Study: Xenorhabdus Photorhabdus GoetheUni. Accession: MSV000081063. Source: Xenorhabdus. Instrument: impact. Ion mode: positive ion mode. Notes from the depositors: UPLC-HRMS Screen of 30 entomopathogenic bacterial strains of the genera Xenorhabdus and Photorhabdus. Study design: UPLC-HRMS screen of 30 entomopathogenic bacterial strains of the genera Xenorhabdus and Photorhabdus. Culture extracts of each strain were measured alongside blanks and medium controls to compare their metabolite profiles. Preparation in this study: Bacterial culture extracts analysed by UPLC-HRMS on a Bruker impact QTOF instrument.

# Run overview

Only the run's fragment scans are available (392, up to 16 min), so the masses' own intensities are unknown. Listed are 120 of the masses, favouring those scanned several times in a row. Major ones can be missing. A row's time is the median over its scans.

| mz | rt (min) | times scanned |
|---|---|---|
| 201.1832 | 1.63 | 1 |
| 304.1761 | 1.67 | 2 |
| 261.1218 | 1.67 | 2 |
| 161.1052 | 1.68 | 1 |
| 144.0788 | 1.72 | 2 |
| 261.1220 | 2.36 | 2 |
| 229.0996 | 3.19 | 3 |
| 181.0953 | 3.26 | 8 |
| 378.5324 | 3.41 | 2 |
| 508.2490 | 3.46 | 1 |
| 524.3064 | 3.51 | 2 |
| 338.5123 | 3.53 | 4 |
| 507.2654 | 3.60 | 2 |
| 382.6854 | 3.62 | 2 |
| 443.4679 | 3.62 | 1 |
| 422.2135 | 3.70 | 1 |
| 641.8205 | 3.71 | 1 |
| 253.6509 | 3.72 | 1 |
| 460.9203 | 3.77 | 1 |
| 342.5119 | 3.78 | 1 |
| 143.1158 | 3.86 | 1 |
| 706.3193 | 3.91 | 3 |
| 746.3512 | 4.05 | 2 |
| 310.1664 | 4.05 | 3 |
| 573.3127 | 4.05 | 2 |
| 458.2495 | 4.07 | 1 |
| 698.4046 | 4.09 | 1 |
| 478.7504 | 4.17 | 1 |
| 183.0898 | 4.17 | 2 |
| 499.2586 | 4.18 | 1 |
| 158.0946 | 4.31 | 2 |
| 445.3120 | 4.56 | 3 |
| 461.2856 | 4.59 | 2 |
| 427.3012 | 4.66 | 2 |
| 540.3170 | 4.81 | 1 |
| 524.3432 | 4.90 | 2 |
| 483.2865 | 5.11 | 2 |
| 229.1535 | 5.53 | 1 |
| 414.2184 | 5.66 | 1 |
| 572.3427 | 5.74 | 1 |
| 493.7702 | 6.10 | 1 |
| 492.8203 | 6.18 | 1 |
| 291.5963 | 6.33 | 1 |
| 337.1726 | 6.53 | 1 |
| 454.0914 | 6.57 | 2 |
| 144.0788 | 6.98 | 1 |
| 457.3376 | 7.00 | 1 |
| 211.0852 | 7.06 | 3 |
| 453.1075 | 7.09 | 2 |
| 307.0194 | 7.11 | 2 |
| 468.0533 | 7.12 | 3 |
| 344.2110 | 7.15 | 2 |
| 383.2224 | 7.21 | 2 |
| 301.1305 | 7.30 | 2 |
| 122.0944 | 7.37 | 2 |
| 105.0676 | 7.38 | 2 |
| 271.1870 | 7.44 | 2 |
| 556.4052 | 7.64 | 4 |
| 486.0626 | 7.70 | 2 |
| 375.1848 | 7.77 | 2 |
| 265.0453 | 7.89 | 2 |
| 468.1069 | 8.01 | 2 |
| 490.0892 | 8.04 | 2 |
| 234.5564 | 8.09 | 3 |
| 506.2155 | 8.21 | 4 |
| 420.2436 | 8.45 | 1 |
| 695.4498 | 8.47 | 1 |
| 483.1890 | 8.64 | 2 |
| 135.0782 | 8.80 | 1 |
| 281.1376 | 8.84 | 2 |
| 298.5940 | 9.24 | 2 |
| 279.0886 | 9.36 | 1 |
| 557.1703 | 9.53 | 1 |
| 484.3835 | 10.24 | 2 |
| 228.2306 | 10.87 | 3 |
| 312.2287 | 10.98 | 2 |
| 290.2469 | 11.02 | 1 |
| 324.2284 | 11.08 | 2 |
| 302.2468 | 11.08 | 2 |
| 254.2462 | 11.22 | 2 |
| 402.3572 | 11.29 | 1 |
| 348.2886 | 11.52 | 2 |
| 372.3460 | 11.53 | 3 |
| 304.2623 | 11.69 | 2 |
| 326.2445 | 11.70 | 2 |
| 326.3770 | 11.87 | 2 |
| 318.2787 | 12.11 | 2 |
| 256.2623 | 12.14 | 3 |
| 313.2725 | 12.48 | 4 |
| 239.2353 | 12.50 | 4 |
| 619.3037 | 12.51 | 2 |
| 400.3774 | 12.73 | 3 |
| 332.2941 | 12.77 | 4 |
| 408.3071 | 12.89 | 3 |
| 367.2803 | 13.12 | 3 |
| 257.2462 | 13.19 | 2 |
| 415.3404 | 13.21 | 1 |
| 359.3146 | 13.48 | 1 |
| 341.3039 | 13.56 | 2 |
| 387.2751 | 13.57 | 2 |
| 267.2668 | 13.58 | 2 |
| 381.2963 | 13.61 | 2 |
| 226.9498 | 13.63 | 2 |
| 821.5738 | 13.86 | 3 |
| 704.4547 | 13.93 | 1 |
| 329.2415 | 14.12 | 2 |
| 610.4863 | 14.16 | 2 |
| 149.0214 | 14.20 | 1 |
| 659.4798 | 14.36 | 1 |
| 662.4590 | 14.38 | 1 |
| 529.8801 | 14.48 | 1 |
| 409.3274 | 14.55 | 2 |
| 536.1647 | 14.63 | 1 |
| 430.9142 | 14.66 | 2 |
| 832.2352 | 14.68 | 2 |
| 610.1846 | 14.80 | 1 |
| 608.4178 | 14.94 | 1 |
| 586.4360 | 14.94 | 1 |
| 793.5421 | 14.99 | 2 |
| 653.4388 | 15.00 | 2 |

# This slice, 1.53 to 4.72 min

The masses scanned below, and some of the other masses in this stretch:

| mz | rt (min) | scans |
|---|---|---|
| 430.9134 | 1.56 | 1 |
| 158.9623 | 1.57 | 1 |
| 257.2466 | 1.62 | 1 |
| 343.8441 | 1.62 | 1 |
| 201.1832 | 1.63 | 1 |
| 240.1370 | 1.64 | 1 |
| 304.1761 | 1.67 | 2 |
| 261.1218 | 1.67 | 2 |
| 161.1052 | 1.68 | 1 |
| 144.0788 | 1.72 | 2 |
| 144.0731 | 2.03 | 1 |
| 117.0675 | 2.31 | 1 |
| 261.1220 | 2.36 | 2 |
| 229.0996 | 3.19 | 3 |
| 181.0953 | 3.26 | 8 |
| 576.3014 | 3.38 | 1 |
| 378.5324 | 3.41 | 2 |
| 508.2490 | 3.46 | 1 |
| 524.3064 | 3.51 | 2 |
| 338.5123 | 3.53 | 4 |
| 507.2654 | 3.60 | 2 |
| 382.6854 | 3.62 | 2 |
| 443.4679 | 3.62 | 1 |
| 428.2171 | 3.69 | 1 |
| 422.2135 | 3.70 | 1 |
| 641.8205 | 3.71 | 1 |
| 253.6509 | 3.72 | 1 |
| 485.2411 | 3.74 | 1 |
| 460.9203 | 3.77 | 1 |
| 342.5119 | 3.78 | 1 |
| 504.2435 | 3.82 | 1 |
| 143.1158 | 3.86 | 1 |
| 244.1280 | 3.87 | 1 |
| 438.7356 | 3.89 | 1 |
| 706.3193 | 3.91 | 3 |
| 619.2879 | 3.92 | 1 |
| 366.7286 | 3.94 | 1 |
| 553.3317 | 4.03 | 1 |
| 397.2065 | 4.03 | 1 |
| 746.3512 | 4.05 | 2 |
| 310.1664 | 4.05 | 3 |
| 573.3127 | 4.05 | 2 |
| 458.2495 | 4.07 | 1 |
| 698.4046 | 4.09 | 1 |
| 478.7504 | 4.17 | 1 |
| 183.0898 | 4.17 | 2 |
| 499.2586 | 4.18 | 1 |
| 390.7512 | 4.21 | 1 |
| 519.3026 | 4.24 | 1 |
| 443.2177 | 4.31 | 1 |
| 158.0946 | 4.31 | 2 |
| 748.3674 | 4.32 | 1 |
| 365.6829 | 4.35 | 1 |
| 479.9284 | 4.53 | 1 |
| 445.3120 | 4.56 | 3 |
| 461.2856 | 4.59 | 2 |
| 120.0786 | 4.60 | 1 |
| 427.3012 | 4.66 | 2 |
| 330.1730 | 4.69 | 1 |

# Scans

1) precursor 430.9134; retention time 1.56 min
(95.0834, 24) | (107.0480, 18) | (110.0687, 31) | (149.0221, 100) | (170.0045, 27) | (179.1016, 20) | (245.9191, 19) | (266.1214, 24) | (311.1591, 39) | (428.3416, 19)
Unassigned.

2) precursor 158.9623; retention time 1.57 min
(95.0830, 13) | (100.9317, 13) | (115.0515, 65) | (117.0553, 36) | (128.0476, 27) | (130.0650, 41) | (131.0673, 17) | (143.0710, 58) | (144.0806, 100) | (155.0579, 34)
Unassigned.

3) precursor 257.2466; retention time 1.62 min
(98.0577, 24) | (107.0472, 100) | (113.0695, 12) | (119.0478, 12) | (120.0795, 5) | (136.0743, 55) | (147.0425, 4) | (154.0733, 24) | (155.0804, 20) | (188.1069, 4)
Ion formula probably C16H33O2+. A better scan would help confirm this. Much of the strong signal is not assigned to this ion.

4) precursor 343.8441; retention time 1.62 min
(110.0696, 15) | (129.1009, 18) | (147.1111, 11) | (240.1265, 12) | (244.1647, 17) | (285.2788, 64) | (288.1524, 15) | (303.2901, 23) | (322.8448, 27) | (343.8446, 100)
No annotation.

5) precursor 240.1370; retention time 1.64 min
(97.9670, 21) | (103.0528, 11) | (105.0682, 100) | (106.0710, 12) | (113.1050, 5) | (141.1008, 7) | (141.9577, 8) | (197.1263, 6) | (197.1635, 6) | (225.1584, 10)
Ion formula probably C16H18NO+. Confidence 0.82. Class: Benzene and substituted derivatives.
Annotated peaks: 105.0682 C8H9+; 103.0528 C8H7+

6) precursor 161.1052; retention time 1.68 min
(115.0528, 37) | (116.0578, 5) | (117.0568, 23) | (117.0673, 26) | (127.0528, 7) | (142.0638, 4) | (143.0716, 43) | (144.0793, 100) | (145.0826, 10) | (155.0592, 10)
[M+H]+ of C10H12N2; best candidate, uncertain: Tryptamine, NCCc1c[nH]c2ccccc12. A better scan would help confirm this. Confidence 0.56.
Chance of each structure for C10H12N2 [M+H]+: Tryptamine, NCCc1c[nH]c2ccccc12 0.56; none of these 0.44
Annotated peaks: 144.0793 C10H10N+ loss of NH3; 117.0673 C9H9+ loss of CH4N2; 115.0528 C9H7+ loss of CH6N2

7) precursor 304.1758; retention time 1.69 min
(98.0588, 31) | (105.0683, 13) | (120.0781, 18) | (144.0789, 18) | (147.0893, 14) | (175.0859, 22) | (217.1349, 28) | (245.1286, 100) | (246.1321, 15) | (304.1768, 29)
[M+H]+ of C15H21N5O2; probably N=C(N)NCCCC1NC(=O)C(Cc2ccccc2)NC1=O or a near isomer. Confidence 0.71.
Annotated peaks: 304.1768 C15H22N5O2+ precursor; 245.1286 C14H17N2O2+ loss of CH5N3; 175.0859 C10H11N2O+; 147.0893 C9H11N2+; 144.0789 C10H10N+; 120.0781 C8H10N+; 105.0683 C8H9+; 98.0588 C5H8NO+

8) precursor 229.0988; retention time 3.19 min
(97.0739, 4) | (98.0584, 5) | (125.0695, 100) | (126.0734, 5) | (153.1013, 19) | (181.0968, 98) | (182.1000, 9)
Tentatively cyclo(methionylpropyl), CSCCC1NC(=O)C2CCCN2C1=O or a related isomer (C10H16N2O2S, [M+H]+). Confidence 0.59.
Annotated peaks: 181.0968 C9H13N2O2+ loss of CH4S; 153.1013 C8H13N2O+ loss of C2H4OS; 125.0695 C6H9N2O+; 98.0584 C5H8NO+

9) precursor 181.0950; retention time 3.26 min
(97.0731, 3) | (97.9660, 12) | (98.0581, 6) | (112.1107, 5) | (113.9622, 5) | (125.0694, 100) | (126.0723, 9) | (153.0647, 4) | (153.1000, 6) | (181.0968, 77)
Ion formula probably C9H13N2O2+. A better scan would help confirm this. Confidence 0.79.
Annotated peaks: 181.0968 C9H13N2O2+ precursor; 153.1000 C8H13N2O+ loss of CO; 125.0694 C6H9N2O+ loss of C3H4O; 98.0581 C5H8NO+ loss of C4H5NO

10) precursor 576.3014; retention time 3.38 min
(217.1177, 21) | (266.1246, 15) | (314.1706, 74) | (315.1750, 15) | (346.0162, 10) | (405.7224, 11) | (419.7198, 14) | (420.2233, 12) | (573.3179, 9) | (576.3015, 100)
C28H42N5O8+; most likely C28H41N5O8 as [M+H]+. No structure assigned. Confidence 0.75.
Chance of each structure for C28H41N5O8 [M+H]+: CC(C)C(N)C(=O)NC(Cc1ccc(O)cc1)C(=O)N1CCCC1C(=O)N1CCCC1C(=O)NC(C(=O)O)C(C)O (in silico) 0.06; CC(C)C(NC(=O)C(N)Cc1ccc(O)cc1)C(=O)N1CCCC1C(=O)N1CCCC1C(=O)NC(C(=O)O)C(C)O (in silico) 0.05; none of these 0.89
Annotated peaks: 576.3015 C28H42N5O8+ precursor; 217.1177 C9H17N2O4+

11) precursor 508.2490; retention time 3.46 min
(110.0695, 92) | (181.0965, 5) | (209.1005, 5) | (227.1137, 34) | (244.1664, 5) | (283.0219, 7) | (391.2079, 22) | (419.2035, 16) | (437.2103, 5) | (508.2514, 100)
C22H34N7O7+; most likely C22H33N7O7 as [M+H]+. No structure assigned. Confidence 0.90. Class: Polypeptides. A better scan would help confirm this.
Chance of each structure for C22H33N7O7 [M+H]+: CCC(C)C(NC(=O)CNC(=O)C1CCC(=O)N1)C(=O)NC(Cc1cnc[nH]1)C(=O)NC(C)C(=O)O (in silico) 0.17; none of these 0.83
Annotated peaks: 508.2514 C22H34N7O7+ precursor; 437.2103 C19H29N6O6+ loss of C3H5NO; 244.1664 C16H22NO+; 181.0965 C9H13N2O2+; 110.0695 C5H8N3+

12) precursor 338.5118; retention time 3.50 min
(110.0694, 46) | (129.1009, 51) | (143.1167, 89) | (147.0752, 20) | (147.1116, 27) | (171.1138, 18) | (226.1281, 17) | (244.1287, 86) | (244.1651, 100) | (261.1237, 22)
No annotation.

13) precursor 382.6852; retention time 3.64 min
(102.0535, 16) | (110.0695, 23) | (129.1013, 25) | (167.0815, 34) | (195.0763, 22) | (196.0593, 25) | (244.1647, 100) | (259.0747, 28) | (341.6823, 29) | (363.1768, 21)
Fragments with one fitting formula: 102.0535 C4H8NO2+.

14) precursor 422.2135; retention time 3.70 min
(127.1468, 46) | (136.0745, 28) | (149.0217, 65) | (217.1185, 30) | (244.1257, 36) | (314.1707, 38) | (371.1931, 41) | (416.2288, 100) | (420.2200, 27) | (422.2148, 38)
Fragments with one fitting formula: 127.1468 C9H19+.

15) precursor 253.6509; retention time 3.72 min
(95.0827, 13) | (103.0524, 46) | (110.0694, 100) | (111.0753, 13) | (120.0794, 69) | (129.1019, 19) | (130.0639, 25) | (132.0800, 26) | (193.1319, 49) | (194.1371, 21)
Not annotated.

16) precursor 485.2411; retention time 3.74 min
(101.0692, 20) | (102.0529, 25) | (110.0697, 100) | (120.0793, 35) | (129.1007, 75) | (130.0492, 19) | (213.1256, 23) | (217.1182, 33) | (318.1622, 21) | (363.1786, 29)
Fragments with one fitting formula: 102.0529 C4H8NO2+, 101.0692 C4H9N2O+.

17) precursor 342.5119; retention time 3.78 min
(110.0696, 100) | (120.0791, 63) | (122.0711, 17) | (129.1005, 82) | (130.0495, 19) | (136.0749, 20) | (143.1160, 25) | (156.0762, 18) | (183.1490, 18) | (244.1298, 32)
Unknown.

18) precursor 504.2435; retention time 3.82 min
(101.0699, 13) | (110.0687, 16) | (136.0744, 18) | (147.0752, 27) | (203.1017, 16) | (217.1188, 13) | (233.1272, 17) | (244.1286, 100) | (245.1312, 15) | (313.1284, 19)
C24H34N5O7+; most likely C24H33N5O7 as [M+H]+. No structure assigned. Confidence 0.89. Class: Polypeptides. A better scan would help confirm this.
Chance of each structure for C24H33N5O7 [M+H]+: NC(=O)CCC(NC(=O)C1CCCN1C(=O)C(Cc1ccc(O)cc1)NC(=O)C1CCCN1)C(=O)O (in silico) 0.17; none of these 0.83
Annotated peaks: 233.1272 C13H17N2O2+; 203.1017 C8H15N2O4+; 147.0752 C5H11N2O3+; 136.0744 C8H10NO+; 110.0687 C5H8N3+; 101.0699 C4H9N2O+

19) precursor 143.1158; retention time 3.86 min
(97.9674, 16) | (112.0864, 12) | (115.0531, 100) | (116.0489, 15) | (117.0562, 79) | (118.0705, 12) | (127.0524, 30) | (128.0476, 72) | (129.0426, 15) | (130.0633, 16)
Not annotated.

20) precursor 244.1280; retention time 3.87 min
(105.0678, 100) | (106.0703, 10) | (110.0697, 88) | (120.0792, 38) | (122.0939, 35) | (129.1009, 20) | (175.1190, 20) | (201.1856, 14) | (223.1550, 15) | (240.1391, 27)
Candidate ion formulas, none certain: C10H18N3O4+ 0.32.

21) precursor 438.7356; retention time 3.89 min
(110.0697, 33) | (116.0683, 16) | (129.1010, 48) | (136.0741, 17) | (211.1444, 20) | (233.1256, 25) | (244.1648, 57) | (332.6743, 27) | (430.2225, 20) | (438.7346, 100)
Fragments with one fitting formula: 116.0683 C5H10NO2+.

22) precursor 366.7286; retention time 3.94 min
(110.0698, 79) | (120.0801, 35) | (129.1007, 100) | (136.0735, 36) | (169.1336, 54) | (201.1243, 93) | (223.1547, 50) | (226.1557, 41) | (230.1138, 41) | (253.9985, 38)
Fragments with one fitting formula: 120.0801 C8H10N+.

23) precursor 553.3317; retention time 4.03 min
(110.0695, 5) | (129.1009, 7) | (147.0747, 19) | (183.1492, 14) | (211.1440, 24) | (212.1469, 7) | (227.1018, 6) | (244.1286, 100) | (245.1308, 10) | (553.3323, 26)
Tentatively CC(C)CC(N)C(=O)N1CCCC1C(=O)NC(C(=O)N1CCCC1C(=O)NC(CCC(N)=O)C(=O)O)C(C)C or a related isomer (C26H44N6O7, [M+H]+). Confidence 0.52.
Annotated peaks: 553.3323 C26H45N6O7+ precursor; 183.1492 C10H19N2O+; 147.0747 C5H11N2O3+; 129.1009 C6H13N2O+; 110.0695 C5H8N3+

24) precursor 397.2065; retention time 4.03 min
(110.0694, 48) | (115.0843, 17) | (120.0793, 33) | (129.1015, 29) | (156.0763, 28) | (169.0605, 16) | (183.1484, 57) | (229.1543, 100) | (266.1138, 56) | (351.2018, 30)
C18H29N4O6+; most likely C18H28N4O6 as [M+H]+. No structure assigned. Confidence 0.72.
Annotated peaks: 351.2018 C17H27N4O4+ loss of CH2O2; 183.1484 C10H19N2O+; 169.0605 C7H9N2O3+; 156.0763 C6H10N3O2+; 129.1015 C6H13N2O+; 120.0793 C8H10N+; 115.0843 C5H11N2O+; 110.0694 C5H8N3+

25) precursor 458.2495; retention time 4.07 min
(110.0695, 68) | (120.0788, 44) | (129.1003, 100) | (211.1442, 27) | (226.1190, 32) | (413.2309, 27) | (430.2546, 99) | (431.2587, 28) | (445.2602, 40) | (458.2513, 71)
Mass differences fit CO to 430.2546.

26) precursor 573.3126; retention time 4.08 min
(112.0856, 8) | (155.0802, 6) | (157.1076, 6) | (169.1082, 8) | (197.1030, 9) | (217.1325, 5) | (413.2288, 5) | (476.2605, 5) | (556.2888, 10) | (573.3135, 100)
Tentatively NC(N)=NCCCC(N)C(=O)NCC(=O)N1CCCC1C(=O)NC(Cc1ccccc1)C(=O)N1CCCC1C(=O)O or a related isomer (C27H40N8O6, [M+H]+). Confidence 0.51. Class: Polypeptides.
Chance of each structure for C27H40N8O6 [M+H]+: NC(N)=NCCCC(N)C(=O)NCC(=O)N1CCCC1C(=O)NC(Cc1ccccc1)C(=O)N1CCCC1C(=O)O 0.13; none of these 0.87
Annotated peaks: 573.3135 C27H41N8O6+ precursor; 556.2888 C27H38N7O6+ loss of NH3; 476.2605 C22H34N7O5+ loss of C5H7NO; 217.1325 C13H17N2O+; 157.1076 C6H13N4O+; 155.0802 C7H11N2O2+; 112.0856 C5H10N3+

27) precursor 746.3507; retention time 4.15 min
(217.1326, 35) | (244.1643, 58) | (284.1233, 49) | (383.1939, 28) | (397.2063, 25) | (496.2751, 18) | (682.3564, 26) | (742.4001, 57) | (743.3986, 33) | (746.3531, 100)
C35H52N7O9S+; most likely C35H51N7O9S as [M+H]+. No structure assigned. Confidence 0.88. Class: Polypeptides. A better scan would help confirm this.
Chance of each structure for C35H51N7O9S [M+H]+: CS(=O)CCC(NC(=O)C1CCC(=O)N1)C(=O)N1CCCC1C(=O)NC(Cc1ccccc1)C(=O)N1CCCC1C(=O)NC(CCCCN)C(=O)O (in silico) 0.16; none of these 0.84
Annotated peaks: 746.3531 C35H52N7O9S+ precursor; 244.1643 C11H22N3O3+

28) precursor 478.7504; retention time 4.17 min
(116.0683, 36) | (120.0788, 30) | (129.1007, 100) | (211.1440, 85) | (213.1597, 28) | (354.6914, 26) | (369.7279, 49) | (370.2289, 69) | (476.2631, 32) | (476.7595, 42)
Fragments with one fitting formula: 116.0683 C5H10NO2+.

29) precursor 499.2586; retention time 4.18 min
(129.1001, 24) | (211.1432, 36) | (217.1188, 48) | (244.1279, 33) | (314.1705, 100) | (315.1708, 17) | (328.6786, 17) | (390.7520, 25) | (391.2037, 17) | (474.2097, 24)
Unassigned.

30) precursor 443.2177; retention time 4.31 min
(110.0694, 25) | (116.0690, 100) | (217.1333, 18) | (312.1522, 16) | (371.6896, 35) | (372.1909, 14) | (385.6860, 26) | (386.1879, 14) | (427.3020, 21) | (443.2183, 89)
Fragments with one fitting formula: 116.0690 C5H10NO2+.

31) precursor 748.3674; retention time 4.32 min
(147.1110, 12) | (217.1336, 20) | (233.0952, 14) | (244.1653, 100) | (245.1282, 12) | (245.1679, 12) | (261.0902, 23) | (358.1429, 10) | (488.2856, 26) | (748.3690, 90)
[M+H]+ of C35H53N7O9S; probably CSCCC(NC(=O)C(N)CCC(=O)O)C(=O)N1CCCC1C(=O)NC(Cc1ccccc1)C(=O)N1CCCC1C(=O)NC(CCCCN)C(=O)O or a near isomer. Confidence 0.75.
Annotated peaks: 748.3690 C35H54N7O9S+ precursor; 147.1110 C6H15N2O2+

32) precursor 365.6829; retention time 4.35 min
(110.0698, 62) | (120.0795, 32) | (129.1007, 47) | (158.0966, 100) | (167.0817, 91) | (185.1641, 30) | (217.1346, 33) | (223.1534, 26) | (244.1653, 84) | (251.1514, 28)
No confident match or formula.

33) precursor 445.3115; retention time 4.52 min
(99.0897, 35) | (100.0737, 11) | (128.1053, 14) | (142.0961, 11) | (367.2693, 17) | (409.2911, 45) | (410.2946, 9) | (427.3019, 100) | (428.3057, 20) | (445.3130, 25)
Ion formula C20H41N6O5+; adduct and structure open. This ion alone may not settle the call. Confidence 0.95.
Annotated peaks: 445.3130 C20H41N6O5+ precursor; 427.3019 C20H39N6O4+ loss of H2O; 409.2911 C20H37N6O3+ loss of 2 H2O; 367.2693 C19H35N4O3+ loss of CH6N2O2; 142.0961 C6H12N3O+; 128.1053 C7H14NO+; 100.0737 C5H10NO+; 99.0897 C5H11N2+

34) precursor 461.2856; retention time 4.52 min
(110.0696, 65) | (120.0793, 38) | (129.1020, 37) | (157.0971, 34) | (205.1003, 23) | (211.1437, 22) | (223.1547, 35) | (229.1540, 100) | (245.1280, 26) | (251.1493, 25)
Unassigned.

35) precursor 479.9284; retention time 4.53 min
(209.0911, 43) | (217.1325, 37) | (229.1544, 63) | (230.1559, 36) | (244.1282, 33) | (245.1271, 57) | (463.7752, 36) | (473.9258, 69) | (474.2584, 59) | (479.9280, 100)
No annotation.

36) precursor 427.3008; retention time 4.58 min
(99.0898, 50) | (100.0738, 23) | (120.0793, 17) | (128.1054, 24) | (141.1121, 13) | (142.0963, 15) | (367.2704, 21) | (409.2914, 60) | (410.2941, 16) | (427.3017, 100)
[M+H]+ of C20H38N6O4; probably leupeptin, CC(=O)NC(CC(C)C)C(=O)NC(CC(C)C)C(=O)NC(C=O)CCCNC(=N)N or a near isomer. Confidence 0.78.
Chance of each structure for C20H38N6O4 [M+H]+: leupeptin, CC(=O)NC(CC(C)C)C(=O)NC(CC(C)C)C(=O)NC(C=O)CCCNC(=N)N 0.23; Acetyl-leucyl-isoleucyl-argininal, CCC(C)C(NC(=O)C(CC(C)C)NC(C)=O)C(=O)NC(C=O)CCCNC(=N)N 0.03; none of these 0.74
Annotated peaks: 427.3017 C20H39N6O4+ precursor; 409.2914 C20H37N6O3+ loss of H2O; 367.2704 C19H35N4O3+ loss of CH4N2O; 142.0963 C6H12N3O+; 141.1121 C6H13N4+; 128.1054 C7H14NO+; 120.0793 C8H10N+; 100.0738 C5H10NO+; 99.0898 C5H11N2+

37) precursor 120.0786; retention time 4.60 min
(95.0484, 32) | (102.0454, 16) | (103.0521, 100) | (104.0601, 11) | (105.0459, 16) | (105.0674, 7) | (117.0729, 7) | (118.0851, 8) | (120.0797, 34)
Ion formula C8H10N+; adduct and structure open. Confidence 0.92.
Annotated peaks: 120.0797 C8H10N+ precursor; 103.0521 C8H7+ loss of NH3

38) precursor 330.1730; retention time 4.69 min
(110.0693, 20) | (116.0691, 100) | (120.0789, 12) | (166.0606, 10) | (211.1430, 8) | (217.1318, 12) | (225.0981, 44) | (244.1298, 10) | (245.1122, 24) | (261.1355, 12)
Fragments with one fitting formula: 116.0691 C5H10NO2+.

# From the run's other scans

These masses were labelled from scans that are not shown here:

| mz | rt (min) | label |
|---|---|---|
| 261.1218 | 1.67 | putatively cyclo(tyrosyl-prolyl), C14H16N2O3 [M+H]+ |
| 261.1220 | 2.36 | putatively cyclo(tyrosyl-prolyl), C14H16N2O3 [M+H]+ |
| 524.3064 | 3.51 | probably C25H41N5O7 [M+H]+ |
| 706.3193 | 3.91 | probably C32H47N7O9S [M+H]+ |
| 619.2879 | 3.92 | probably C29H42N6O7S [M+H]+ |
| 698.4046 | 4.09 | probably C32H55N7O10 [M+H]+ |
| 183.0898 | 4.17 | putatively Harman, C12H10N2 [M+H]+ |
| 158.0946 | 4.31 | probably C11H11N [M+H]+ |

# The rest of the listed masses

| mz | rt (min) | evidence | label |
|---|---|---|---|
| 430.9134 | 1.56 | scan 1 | no label |
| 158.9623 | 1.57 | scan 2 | no label |
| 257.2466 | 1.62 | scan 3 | tentatively C16H33O2+ (the spectrum may be mixed) |
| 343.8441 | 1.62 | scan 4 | no label |
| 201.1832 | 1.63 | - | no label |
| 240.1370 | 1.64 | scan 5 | tentatively C16H18NO+ |
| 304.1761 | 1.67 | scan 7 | likely N=C(N)NCCCC1NC(=O)C(Cc2ccccc2)NC1=O or an isomer, C15H21N5O2 [M+H]+ |
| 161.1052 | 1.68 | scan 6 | tentatively Tryptamine, C10H12N2 [M+H]+ |
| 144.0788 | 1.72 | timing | probably [M+H-NH3]+ of the molecule that gives 161.1052 (tentatively Tryptamine) |
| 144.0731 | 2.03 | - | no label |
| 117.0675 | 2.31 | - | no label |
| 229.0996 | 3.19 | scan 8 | tentatively cyclo(methionylpropyl) or an isomer, C10H16N2O2S [M+H]+ |
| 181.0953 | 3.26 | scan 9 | tentatively C9H13N2O2+ |
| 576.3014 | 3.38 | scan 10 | probably C28H41N5O8 [M+H]+ |
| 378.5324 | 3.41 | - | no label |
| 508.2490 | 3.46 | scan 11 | probably C22H33N7O7 [M+H]+ |
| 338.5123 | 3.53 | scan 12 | no label |
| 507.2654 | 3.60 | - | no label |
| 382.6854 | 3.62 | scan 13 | no label |
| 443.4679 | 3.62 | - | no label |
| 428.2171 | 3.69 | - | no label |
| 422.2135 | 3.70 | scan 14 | no label |
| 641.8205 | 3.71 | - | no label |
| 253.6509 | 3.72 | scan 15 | no label |
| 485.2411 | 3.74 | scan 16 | no label |
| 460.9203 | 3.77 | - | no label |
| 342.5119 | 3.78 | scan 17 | no label |
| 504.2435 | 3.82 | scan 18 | probably C24H33N5O7 [M+H]+ |
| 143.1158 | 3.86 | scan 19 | no label |
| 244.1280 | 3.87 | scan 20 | no label |
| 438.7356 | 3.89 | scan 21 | no label |
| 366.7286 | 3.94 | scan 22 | no label |
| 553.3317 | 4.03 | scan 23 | tentatively CC(C)CC(N)C(=O)N1CCCC1C(=O)NC(C(=O)N1CCCC1C(=O)NC(CCC(N)=O)C(=O)O)C(C)C or an isomer, C26H44N6O7 [M+H]+ |
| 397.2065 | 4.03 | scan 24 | probably C18H28N4O6 [M+H]+ |
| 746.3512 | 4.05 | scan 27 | probably C35H51N7O9S [M+H]+ |
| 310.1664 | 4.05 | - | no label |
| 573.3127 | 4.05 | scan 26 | tentatively NC(N)=NCCCC(N)C(=O)NCC(=O)N1CCCC1C(=O)NC(Cc1ccccc1)C(=O)N1CCCC1C(=O)O or an isomer, C27H40N8O6 [M+H]+ |
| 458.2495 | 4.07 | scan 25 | no label |
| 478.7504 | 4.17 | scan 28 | no label |
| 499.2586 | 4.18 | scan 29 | no label |
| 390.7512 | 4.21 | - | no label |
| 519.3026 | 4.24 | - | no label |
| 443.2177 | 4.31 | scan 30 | no label |
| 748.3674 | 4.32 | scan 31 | likely CSCCC(NC(=O)C(N)CCC(=O)O)C(=O)N1CCCC1C(=O)NC(Cc1ccccc1)C(=O)N1CCCC1C(=O)NC(CCCCN)C(=O)O or an isomer, C35H53N7O9S [M+H]+ |
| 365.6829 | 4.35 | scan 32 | no label |
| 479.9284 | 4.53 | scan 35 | no label |
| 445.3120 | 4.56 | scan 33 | probably C20H41N6O5+ |
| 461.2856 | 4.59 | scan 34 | no label |
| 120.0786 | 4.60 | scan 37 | C8H10N+ |
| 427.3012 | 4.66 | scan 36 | likely leupeptin or an isomer, C20H38N6O4 [M+H]+ |
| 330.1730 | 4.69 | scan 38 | no label |

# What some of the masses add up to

- At 1.68 min, 2 masses probably come from one molecule, tentatively Tryptamine (C10H12N2): 161.1052 [M+H]+ and 144.0788 [M+H-NH3]+.